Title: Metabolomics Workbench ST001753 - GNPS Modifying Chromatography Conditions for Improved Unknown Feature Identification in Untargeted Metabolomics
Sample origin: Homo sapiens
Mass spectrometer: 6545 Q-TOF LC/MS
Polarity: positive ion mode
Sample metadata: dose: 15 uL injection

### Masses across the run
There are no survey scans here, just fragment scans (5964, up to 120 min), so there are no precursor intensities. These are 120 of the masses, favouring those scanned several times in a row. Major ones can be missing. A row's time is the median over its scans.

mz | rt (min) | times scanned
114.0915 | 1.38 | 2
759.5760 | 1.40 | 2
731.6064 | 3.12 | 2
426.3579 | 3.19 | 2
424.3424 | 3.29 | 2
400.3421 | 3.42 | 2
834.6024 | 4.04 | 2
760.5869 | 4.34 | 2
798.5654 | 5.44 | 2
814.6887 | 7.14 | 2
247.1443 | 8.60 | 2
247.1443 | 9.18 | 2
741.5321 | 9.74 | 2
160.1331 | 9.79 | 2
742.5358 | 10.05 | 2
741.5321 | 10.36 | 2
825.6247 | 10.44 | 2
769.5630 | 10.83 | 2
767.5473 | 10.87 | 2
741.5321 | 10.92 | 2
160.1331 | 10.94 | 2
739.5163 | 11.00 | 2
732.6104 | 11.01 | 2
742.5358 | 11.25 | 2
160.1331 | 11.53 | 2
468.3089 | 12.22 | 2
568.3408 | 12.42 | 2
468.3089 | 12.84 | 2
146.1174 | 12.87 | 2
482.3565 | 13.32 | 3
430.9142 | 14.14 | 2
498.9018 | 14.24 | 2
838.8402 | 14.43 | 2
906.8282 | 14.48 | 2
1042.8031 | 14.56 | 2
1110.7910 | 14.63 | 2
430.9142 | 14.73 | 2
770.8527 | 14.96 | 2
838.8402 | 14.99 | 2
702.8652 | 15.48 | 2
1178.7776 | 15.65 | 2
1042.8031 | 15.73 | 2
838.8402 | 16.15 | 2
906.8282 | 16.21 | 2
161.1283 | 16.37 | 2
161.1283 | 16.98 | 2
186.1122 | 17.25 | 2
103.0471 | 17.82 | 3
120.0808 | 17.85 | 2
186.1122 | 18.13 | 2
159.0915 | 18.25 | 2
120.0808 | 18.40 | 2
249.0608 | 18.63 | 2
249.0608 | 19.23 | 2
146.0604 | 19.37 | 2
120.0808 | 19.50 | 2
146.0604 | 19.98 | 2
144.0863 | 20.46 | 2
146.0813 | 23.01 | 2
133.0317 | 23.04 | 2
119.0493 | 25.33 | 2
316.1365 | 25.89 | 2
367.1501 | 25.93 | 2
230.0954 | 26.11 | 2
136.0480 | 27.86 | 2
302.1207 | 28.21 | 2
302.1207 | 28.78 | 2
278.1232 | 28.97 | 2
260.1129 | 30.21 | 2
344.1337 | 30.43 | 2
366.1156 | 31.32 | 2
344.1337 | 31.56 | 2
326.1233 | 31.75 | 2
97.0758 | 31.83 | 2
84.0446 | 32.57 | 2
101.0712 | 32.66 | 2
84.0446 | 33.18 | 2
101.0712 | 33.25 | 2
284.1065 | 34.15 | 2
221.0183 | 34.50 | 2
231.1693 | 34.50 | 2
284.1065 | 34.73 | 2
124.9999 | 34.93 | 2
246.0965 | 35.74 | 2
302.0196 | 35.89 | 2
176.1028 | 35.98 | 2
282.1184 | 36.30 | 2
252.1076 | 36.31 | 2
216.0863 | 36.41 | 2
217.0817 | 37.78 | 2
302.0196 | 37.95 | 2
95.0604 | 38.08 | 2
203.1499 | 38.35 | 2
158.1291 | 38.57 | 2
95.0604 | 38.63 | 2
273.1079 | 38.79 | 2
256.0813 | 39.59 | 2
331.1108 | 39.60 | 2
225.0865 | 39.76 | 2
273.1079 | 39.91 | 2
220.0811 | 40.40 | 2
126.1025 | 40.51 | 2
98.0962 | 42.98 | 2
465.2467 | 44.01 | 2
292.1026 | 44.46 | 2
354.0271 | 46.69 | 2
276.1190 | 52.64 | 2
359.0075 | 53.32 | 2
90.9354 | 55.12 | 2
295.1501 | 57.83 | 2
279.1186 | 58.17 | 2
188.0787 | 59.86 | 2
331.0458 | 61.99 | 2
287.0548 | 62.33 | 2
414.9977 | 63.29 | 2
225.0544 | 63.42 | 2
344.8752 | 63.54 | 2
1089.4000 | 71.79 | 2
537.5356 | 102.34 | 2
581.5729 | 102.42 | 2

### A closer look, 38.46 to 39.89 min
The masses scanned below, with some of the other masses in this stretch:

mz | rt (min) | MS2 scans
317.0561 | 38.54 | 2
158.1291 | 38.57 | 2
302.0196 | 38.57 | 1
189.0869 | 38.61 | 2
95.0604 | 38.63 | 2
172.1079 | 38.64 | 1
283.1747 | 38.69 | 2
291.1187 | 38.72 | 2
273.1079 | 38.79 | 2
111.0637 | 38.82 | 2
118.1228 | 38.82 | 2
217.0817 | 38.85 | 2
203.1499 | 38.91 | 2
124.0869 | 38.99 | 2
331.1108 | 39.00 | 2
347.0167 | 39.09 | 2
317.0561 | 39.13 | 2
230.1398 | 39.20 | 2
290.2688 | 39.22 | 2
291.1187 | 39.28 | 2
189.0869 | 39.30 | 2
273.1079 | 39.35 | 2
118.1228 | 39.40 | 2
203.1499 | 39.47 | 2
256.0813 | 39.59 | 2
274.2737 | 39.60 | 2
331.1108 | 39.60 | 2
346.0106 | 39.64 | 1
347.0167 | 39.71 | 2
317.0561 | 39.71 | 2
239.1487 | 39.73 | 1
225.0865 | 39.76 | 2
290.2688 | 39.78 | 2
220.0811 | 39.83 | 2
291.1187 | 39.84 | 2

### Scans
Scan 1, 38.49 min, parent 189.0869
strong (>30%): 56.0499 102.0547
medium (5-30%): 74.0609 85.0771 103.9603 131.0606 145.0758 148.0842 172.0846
Assigned product ions: 102.0547 C4H8NO2+, 74.0609 C3H8NO+, 56.0499 C3H6N+. Likely formula C7H12N2O4 ([M+H]+, ion C7H13N2O4+). Confidence 0.81. Class: Carboxylic acids and derivatives.

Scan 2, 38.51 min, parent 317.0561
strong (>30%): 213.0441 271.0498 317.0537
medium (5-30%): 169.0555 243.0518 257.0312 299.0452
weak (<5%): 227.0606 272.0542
Precursor loses H2O to 299.0452, CH2O2 to 271.0498. Candidate ion formulas, none certain: C15H10FN2O5+, score 0.68. Top candidate: [M+H]+ of C15H9FN2O5. If C15H10FN2O5+: assigned product ions: 299.0452 C15H8FN2O4+, 271.0498 C14H8FN2O3+, 227.0606 C13H8FN2O+. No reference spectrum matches.

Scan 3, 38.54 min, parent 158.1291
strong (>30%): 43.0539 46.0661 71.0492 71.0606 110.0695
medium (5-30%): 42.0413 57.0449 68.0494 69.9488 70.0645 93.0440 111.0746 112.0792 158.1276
Likely formula C7H15N3O ([M+H]+, ion C7H16N3O+). This scan alone may not settle the call. Confidence 0.76.

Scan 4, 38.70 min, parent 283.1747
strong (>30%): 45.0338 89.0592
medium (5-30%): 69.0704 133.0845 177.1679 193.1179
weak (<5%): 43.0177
Assigned ions: 89.0592 C4H9O2+, 69.0704 C5H9+, 45.0338 C2H5O+. [M+H]+ of C12H26O7; best candidate, uncertain: Hexaethylene glycol, OCCOCCOCCOCCOCCOCCO. Confidence 0.68. Class: Organooxygen compounds.
Structure candidates for C12H26O7 [M+H]+, most likely first:
- Hexaethylene glycol, OCCOCCOCCOCCOCCOCCO 0.68
- none of these 0.32

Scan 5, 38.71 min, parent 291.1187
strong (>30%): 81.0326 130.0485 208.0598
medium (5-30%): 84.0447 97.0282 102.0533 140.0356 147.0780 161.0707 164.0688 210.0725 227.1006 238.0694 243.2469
Assigned ions: 238.0694 C11H12NO5+, 208.0598 C10H10NO4+, 161.0707 C9H9N2O+, 97.0282 C5H5O2+, 84.0447 C4H6NO+, 81.0326 C5H5O+. Ion formula probably C11H19N2O7+. Confidence 0.57. Class: Carboxylic acids and derivatives.

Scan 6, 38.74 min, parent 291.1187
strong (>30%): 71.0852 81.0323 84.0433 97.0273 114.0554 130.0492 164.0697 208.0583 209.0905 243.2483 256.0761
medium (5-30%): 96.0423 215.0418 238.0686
Ion formula probably C11H19N2O7+. This ion alone may not settle the call. Confidence 0.78.

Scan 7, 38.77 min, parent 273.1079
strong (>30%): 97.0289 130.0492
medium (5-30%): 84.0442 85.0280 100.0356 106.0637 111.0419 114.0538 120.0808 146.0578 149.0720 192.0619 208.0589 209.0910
Precursor loses CH2O2 + H2O to 209.0910. Assigned ions: 130.0492 C5H8NO3+, 120.0808 C8H10N+, 97.0289 C5H5O2+, 85.0280 C4H5O2+. Ion formula probably C11H17N2O6+. Confidence 0.82.

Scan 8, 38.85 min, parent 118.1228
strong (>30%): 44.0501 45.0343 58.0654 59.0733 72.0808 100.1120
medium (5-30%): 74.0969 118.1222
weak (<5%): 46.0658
Precursor loses H2O to 100.1120, C2H6O to 72.0808. Assigned product ions: 72.0808 C4H10N+, 58.0654 C3H8N+, 45.0343 C2H5O+, 44.0501 C2H6N+. [M+H]+ of C6H15NO, probably N,N-Diethylethanolamine, CCN(CC)CCO. Confidence 0.80. Class: Organonitrogen compounds.
Structure candidates for C6H15NO [M+H]+, most likely first:
- N,N-Diethylethanolamine, CCN(CC)CCO 0.80
- none of these 0.20

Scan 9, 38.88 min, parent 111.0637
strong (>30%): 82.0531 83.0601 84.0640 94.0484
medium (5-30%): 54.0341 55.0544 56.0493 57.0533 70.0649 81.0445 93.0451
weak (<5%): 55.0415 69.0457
No confident formula. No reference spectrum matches.

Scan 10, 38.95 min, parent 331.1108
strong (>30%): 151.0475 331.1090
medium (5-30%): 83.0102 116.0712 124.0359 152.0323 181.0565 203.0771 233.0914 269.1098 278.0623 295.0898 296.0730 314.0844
Precursor loses NH3 to 314.0844, H2O + NH3 to 296.0730, 2 H2O to 295.0898, C6H12O6 to 151.0475. Ion formula probably C11H20N2NaO8+. This scan alone may not settle the call. Confidence 0.78.

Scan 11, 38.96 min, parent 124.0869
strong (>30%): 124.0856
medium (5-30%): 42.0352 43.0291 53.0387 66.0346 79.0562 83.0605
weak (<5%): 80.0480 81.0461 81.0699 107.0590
Precursor loses NH3 to 107.0590. Composition C6H10N3+; not identified further. This scan alone may not settle the call.

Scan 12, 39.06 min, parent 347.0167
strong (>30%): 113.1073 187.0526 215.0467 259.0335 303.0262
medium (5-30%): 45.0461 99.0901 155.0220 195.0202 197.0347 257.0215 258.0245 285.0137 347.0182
Precursor loses CO2 to 303.0262. Fragments with one fitting formula: 113.1073 C6H13N2+. No confident formula. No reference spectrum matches.

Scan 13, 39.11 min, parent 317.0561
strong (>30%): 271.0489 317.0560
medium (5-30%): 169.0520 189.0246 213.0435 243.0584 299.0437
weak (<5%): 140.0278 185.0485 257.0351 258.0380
Precursor loses H2O to 299.0437, CH2O2 to 271.0489. Candidate ion formulas, none certain: C10H13N4O6S+, score 0.18. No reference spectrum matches.

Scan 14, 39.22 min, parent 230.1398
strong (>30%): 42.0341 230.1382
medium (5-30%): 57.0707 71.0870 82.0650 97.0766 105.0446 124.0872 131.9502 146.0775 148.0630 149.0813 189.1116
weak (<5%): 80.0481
Fragments with one fitting formula: 105.0446 C6H5N2+, 97.0766 C5H9N2+, 82.0650 C5H8N+, 57.0707 C4H9+, 42.0341 C2H4N+. Candidate ion formulas, none certain: C12H16N5+, score 0.29. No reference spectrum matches.

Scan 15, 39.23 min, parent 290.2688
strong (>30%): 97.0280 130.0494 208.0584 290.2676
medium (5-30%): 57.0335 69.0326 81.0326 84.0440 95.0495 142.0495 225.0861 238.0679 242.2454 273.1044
Fragment formulas: 84.0440 C4H6NO+, 81.0326 C5H5O+, 69.0326 C4H5O+. Ion formula probably C16H36NO3+.

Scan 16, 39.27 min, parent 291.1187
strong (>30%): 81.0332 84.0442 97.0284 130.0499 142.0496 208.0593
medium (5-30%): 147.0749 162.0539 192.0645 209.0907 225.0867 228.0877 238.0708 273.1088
Fragments: 208.0593 C10H10NO4+, 142.0496 C6H8NO3+, 130.0499 C5H8NO3+, 97.0284 C5H5O2+, 84.0442 C4H6NO+, 81.0332 C5H5O+. Likely formula C11H18N2O7 ([M+H]+, ion C11H19N2O7+). Confidence 0.74. Class: Carboxylic acids and derivatives.
Structure candidates, most likely first:
- Chrysopine, NC(=O)CCC1NCC2(OCC(O)C(O)C2O)OC1=O as [M+H]+ 0.25
- NC(=O)CCC(NCC(=O)C(O)C(O)C(O)CO)C(=O)O as [M+H-H2O]+ 0.21
- none of these 0.54

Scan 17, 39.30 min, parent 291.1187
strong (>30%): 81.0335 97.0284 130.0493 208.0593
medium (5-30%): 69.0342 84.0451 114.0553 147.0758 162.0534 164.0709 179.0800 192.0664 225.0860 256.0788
Fragment formulas: 208.0593 C10H10NO4+, 130.0493 C5H8NO3+, 97.0284 C5H5O2+, 81.0335 C5H5O+. Likely formula C11H18N2O7 ([M+H]+, ion C11H19N2O7+). Confidence 0.73. Class: Carboxylic acids and derivatives.
Structure candidates, most likely first:
- Chrysopine, NC(=O)CCC1NCC2(OCC(O)C(O)C2O)OC1=O as [M+H]+ 0.25
- NC(=O)CCC(NCC(=O)C(O)C(O)C(O)CO)C(=O)O as [M+H-H2O]+ 0.21
- none of these 0.54

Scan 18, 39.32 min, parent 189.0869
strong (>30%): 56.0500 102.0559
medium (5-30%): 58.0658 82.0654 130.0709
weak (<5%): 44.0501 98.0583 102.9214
Fragments: 82.0654 C5H8N+, 58.0658 C3H8N+, 56.0500 C3H6N+, 44.0501 C2H6N+. Likely formula C7H12N2O4 ([M+H]+, ion C7H13N2O4+). Confidence 0.81. Class: Carboxylic acids and derivatives.
Structure candidates for C7H12N2O4 [M+H]+, most likely first:
- 2-[3-(carboxymethyl)imidazolidin-1-yl]acetic acid, O=C(O)CN1CCN(CC(=O)O)C1 0.14
- none of these 0.86

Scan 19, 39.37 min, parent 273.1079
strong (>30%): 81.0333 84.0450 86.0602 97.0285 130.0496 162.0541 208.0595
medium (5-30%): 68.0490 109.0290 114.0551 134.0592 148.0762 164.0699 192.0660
Elutes with scan 16, and together they fit one molecule, C11H18N2O7, as [M+H]+ there and [M+H-H2O]+ here. That would make the ion C11H17N2O6+.

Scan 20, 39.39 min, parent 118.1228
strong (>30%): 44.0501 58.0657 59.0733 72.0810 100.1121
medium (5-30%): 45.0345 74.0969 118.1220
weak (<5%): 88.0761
Precursor loses H2O to 100.1121, C2H6O to 72.0810. Fragment formulas: 100.1121 C6H14N+, 74.0969 C4H12N+, 72.0810 C4H10N+, 58.0657 C3H8N+, 44.0501 C2H6N+. [M+H]+ of C6H15NO, probably N,N-Diethylethanolamine, CCN(CC)CCO. Confidence 0.80. Class: Organonitrogen compounds.
Structure candidates for C6H15NO [M+H]+, most likely first:
- N,N-Diethylethanolamine, CCN(CC)CCO 0.80
- none of these 0.20

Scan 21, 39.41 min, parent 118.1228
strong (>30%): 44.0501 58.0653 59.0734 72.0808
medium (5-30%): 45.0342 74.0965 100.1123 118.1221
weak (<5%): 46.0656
Precursor loses H2O to 100.1123, C2H6O to 72.0808. Fragment formulas: 58.0653 C3H8N+, 44.0501 C2H6N+. [M+H]+ of C6H15NO, probably N,N-Diethylethanolamine, CCN(CC)CCO. Confidence 0.80. Class: Organonitrogen compounds.
Structure candidates for C6H15NO [M+H]+, most likely first:
- N,N-Diethylethanolamine, CCN(CC)CCO 0.80
- none of these 0.20

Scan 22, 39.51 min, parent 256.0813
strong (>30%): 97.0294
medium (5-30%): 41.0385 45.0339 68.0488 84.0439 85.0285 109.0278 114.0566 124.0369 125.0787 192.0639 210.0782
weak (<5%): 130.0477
Composition C11H14NO6+; not identified further. This scan alone may not settle the call.

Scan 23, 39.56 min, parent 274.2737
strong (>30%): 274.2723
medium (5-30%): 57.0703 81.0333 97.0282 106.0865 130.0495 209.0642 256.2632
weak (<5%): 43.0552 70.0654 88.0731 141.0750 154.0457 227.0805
Precursor loses H2O to 256.2632. Assigned ions: 256.2632 C16H34NO+, 106.0865 C4H12NO2+, 70.0654 C4H8N+, 57.0703 C4H9+, 43.0552 C3H7+. Tentatively Lauryldiethanolamine, CCCCCCCCCCCCN(CCO)CCO or a related isomer (C16H35NO2, [M+H]+).

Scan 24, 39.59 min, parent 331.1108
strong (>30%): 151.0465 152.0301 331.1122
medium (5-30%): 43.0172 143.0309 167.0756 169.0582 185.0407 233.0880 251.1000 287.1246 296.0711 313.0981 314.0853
Precursor loses C6H10O5 to 169.0582, C6H12O6 to 151.0465. Likely formula C11H20N2O8 ([M+Na]+, ion C11H20N2NaO8+). This scan alone may not settle the call. Confidence 0.82.
Structure candidates for C11H20N2O8 [M+Na]+, most likely first:
- NC(=O)CCC(NC(C=O)C(O)C(O)C(O)CO)C(=O)O (in silico) 0.11
- NC(=O)CCC(NC1C(O)OC(CO)C(O)C1O)C(=O)O (in silico) 0.04
- NC(=O)CCC(NC1OC(CO)C(O)C(O)C1O)C(=O)O 0.03
- none of these 0.82

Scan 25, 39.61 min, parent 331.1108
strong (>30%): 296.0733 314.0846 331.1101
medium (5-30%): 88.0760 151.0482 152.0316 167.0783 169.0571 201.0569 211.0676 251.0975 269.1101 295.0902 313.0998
Precursor loses NH3 to 314.0846, H2O to 313.0998, H2O + NH3 to 296.0733, C6H12O6 to 151.0482. Likely formula C11H20N2O8 ([M+Na]+, ion C11H20N2NaO8+). This scan alone may not settle the call. Confidence 0.82.
Structure candidates for C11H20N2O8 [M+Na]+, most likely first:
- NC(=O)CCC(NC(C=O)C(O)C(O)C(O)CO)C(=O)O (in silico) 0.11
- NC(=O)CCC(NC1C(O)OC(CO)C(O)C1O)C(=O)O (in silico) 0.04
- NC(=O)CCC(NC1OC(CO)C(O)C(O)C1O)C(=O)O 0.03
- none of these 0.82

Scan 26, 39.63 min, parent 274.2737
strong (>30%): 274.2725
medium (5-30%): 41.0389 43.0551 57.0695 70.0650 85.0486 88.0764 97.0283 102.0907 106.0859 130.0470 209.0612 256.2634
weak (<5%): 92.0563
Precursor loses H2O to 256.2634. Assigned product ions: 256.2634 C16H34NO+, 57.0695 C4H9+, 43.0551 C3H7+, 41.0389 C3H5+. Composition C16H36NO2+; not identified further.

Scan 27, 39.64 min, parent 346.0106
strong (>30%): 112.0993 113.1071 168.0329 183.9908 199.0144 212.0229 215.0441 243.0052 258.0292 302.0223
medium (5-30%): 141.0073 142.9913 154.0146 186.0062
Fragments with one fitting formula: 113.1071 C6H13N2+. No confident formula. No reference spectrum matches.

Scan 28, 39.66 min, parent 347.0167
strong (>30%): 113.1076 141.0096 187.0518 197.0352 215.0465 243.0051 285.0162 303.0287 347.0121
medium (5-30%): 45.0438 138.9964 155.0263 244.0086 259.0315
Fragments with one fitting formula: 113.1076 C6H13N2+. No confident formula. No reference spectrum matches.

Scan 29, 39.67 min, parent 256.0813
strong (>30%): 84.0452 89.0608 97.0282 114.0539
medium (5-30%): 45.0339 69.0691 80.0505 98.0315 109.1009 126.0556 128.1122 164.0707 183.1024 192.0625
Assigned ions: 126.0556 C6H8NO2+, 114.0539 C5H8NO2+, 97.0282 C5H5O2+, 84.0452 C4H6NO+. Ion formula probably C11H14NO6+. Confidence 0.68.
Structure candidates for C11H13NO6 [M+H]+, most likely first:
- Diroximel, COC(=O)C=CC(=O)OCCN1C(=O)CCC1=O 0.09
- CC1(C)OC2OC3CN4C(=O)C(=O)C4OC3C2O1 0.05
- CCc1cc(C2OCC(OC=O)C2OC=O)on1 0.05
- none of these 0.81

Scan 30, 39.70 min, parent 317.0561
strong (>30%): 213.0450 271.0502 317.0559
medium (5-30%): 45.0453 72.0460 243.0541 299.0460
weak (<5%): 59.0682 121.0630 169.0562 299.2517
Precursor loses H2O to 299.0460, CH2O2 to 271.0502, C2H2O3 to 243.0541. No confident formula. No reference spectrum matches.

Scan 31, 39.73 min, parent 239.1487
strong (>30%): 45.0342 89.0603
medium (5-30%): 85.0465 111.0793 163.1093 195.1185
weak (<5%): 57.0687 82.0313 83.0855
Assigned product ions: 89.0603 C4H9O2+, 45.0342 C2H5O+. [M+H]+ of C10H22O6; best candidate, uncertain: pentaethylene glycol, OCCOCCOCCOCCOCCO. Confidence 0.52.
Structure candidates for C10H22O6 [M+H]+, most likely first:
- pentaethylene glycol, OCCOCCOCCOCCOCCO 0.52
- none of these 0.48

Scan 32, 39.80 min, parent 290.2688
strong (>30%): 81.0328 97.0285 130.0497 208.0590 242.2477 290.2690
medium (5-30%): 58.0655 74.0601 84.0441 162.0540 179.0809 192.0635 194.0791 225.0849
Fragment formulas: 242.2477 C15H32NO+, 84.0441 C4H6NO+, 81.0328 C5H5O+, 74.0601 C3H8NO+, 58.0655 C3H8N+. Ion formula probably C16H36NO3+.

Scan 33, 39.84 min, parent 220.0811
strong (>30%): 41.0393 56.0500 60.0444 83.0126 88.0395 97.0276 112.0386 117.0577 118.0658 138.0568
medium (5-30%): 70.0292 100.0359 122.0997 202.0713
Fragment formulas: 112.0386 C5H6NO2+, 97.0276 C5H5O2+, 88.0395 C3H6NO2+, 60.0444 C2H6NO+, 56.0500 C3H6N+, 41.0393 C3H5+. Ion formula probably C8H14NO6+. Confidence 0.68.

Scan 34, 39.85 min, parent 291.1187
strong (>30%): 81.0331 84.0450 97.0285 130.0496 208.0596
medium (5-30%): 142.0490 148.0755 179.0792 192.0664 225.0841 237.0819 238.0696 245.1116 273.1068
Precursor loses H2O to 273.1068, CH2O2 to 245.1116. Assigned product ions: 208.0596 C10H10NO4+, 130.0496 C5H8NO3+, 97.0285 C5H5O2+. Likely formula C11H18N2O7 ([M+H]+, ion C11H19N2O7+). Confidence 0.73. Class: Carboxylic acids and derivatives.
Structure candidates, most likely first:
- Chrysopine, NC(=O)CCC1NCC2(OCC(O)C(O)C2O)OC1=O as [M+H]+ 0.25
- NC(=O)CCC(NCC(=O)C(O)C(O)C(O)CO)C(=O)O as [M+H-H2O]+ 0.21
- none of these 0.54

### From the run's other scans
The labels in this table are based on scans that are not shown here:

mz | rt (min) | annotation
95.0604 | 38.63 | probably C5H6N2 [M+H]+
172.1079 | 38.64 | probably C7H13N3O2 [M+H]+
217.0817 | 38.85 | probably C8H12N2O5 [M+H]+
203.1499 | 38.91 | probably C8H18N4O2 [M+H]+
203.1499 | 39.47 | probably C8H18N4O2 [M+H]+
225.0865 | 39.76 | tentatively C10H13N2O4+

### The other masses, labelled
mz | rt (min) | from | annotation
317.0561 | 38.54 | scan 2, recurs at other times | unlabelled (perhaps background, or a peak's tail)
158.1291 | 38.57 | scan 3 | probably C7H15N3O [M+H]+
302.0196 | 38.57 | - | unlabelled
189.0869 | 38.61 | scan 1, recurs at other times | probably C7H12N2O4 [M+H]+ (perhaps background, or a peak's tail)
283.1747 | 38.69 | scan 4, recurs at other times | tentatively Hexaethylene glycol, C12H26O7 [M+H]+, usually a lab contaminant (perhaps background, or a peak's tail)
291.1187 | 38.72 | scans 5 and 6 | tentatively C11H19N2O7+
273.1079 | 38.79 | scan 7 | tentatively C11H17N2O6+
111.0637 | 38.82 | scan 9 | unlabelled
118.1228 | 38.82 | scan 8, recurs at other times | likely N,N-Diethylethanolamine, C6H15NO [M+H]+, usually a lab contaminant (perhaps background, or a peak's tail)
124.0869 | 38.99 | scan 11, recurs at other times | probably C6H10N3+ (perhaps background, or a peak's tail)
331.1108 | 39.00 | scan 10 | tentatively C11H20N2NaO8+
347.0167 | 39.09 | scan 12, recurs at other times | unlabelled (perhaps background, or a peak's tail)
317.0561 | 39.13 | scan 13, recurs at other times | unlabelled (perhaps background, or a peak's tail)
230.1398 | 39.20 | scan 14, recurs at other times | unlabelled (perhaps background, or a peak's tail)
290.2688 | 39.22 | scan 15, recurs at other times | tentatively C16H36NO3+ (perhaps background, or a peak's tail)
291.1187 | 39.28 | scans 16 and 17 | probably C11H18N2O7 [M+H]+
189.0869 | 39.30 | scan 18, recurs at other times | probably C7H12N2O4 [M+H]+ (perhaps background, or a peak's tail)
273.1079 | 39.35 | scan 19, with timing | probably [M+H-H2O]+ of the molecule that gives 291.1187 (C11H18N2O7)
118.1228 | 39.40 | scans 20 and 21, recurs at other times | likely N,N-Diethylethanolamine, C6H15NO [M+H]+, usually a lab contaminant (perhaps background, or a peak's tail)
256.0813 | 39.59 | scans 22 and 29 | probably C11H14NO6+
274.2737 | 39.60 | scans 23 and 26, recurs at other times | tentatively Lauryldiethanolamine or an isomer, C16H35NO2 [M+H]+, usually a lab contaminant (perhaps background, or a peak's tail)
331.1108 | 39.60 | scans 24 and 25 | probably C11H20N2O8 [M+Na]+
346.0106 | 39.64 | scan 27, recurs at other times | unlabelled (perhaps background, or a peak's tail)
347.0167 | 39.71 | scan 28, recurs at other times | unlabelled (perhaps background, or a peak's tail)
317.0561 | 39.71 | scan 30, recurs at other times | unlabelled (perhaps background, or a peak's tail)
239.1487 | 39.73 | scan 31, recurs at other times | tentatively pentaethylene glycol, C10H22O6 [M+H]+, usually a lab contaminant (perhaps background, or a peak's tail)
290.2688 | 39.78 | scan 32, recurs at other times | tentatively C16H36NO3+ (perhaps background, or a peak's tail)
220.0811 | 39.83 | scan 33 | tentatively C8H14NO6+
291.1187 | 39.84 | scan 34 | probably C11H18N2O7 [M+H]+

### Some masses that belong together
- At 39.28 min, 2 masses probably come from one molecule, C11H18N2O7: 291.1187 [M+H]+ and 273.1079 [M+H-H2O]+.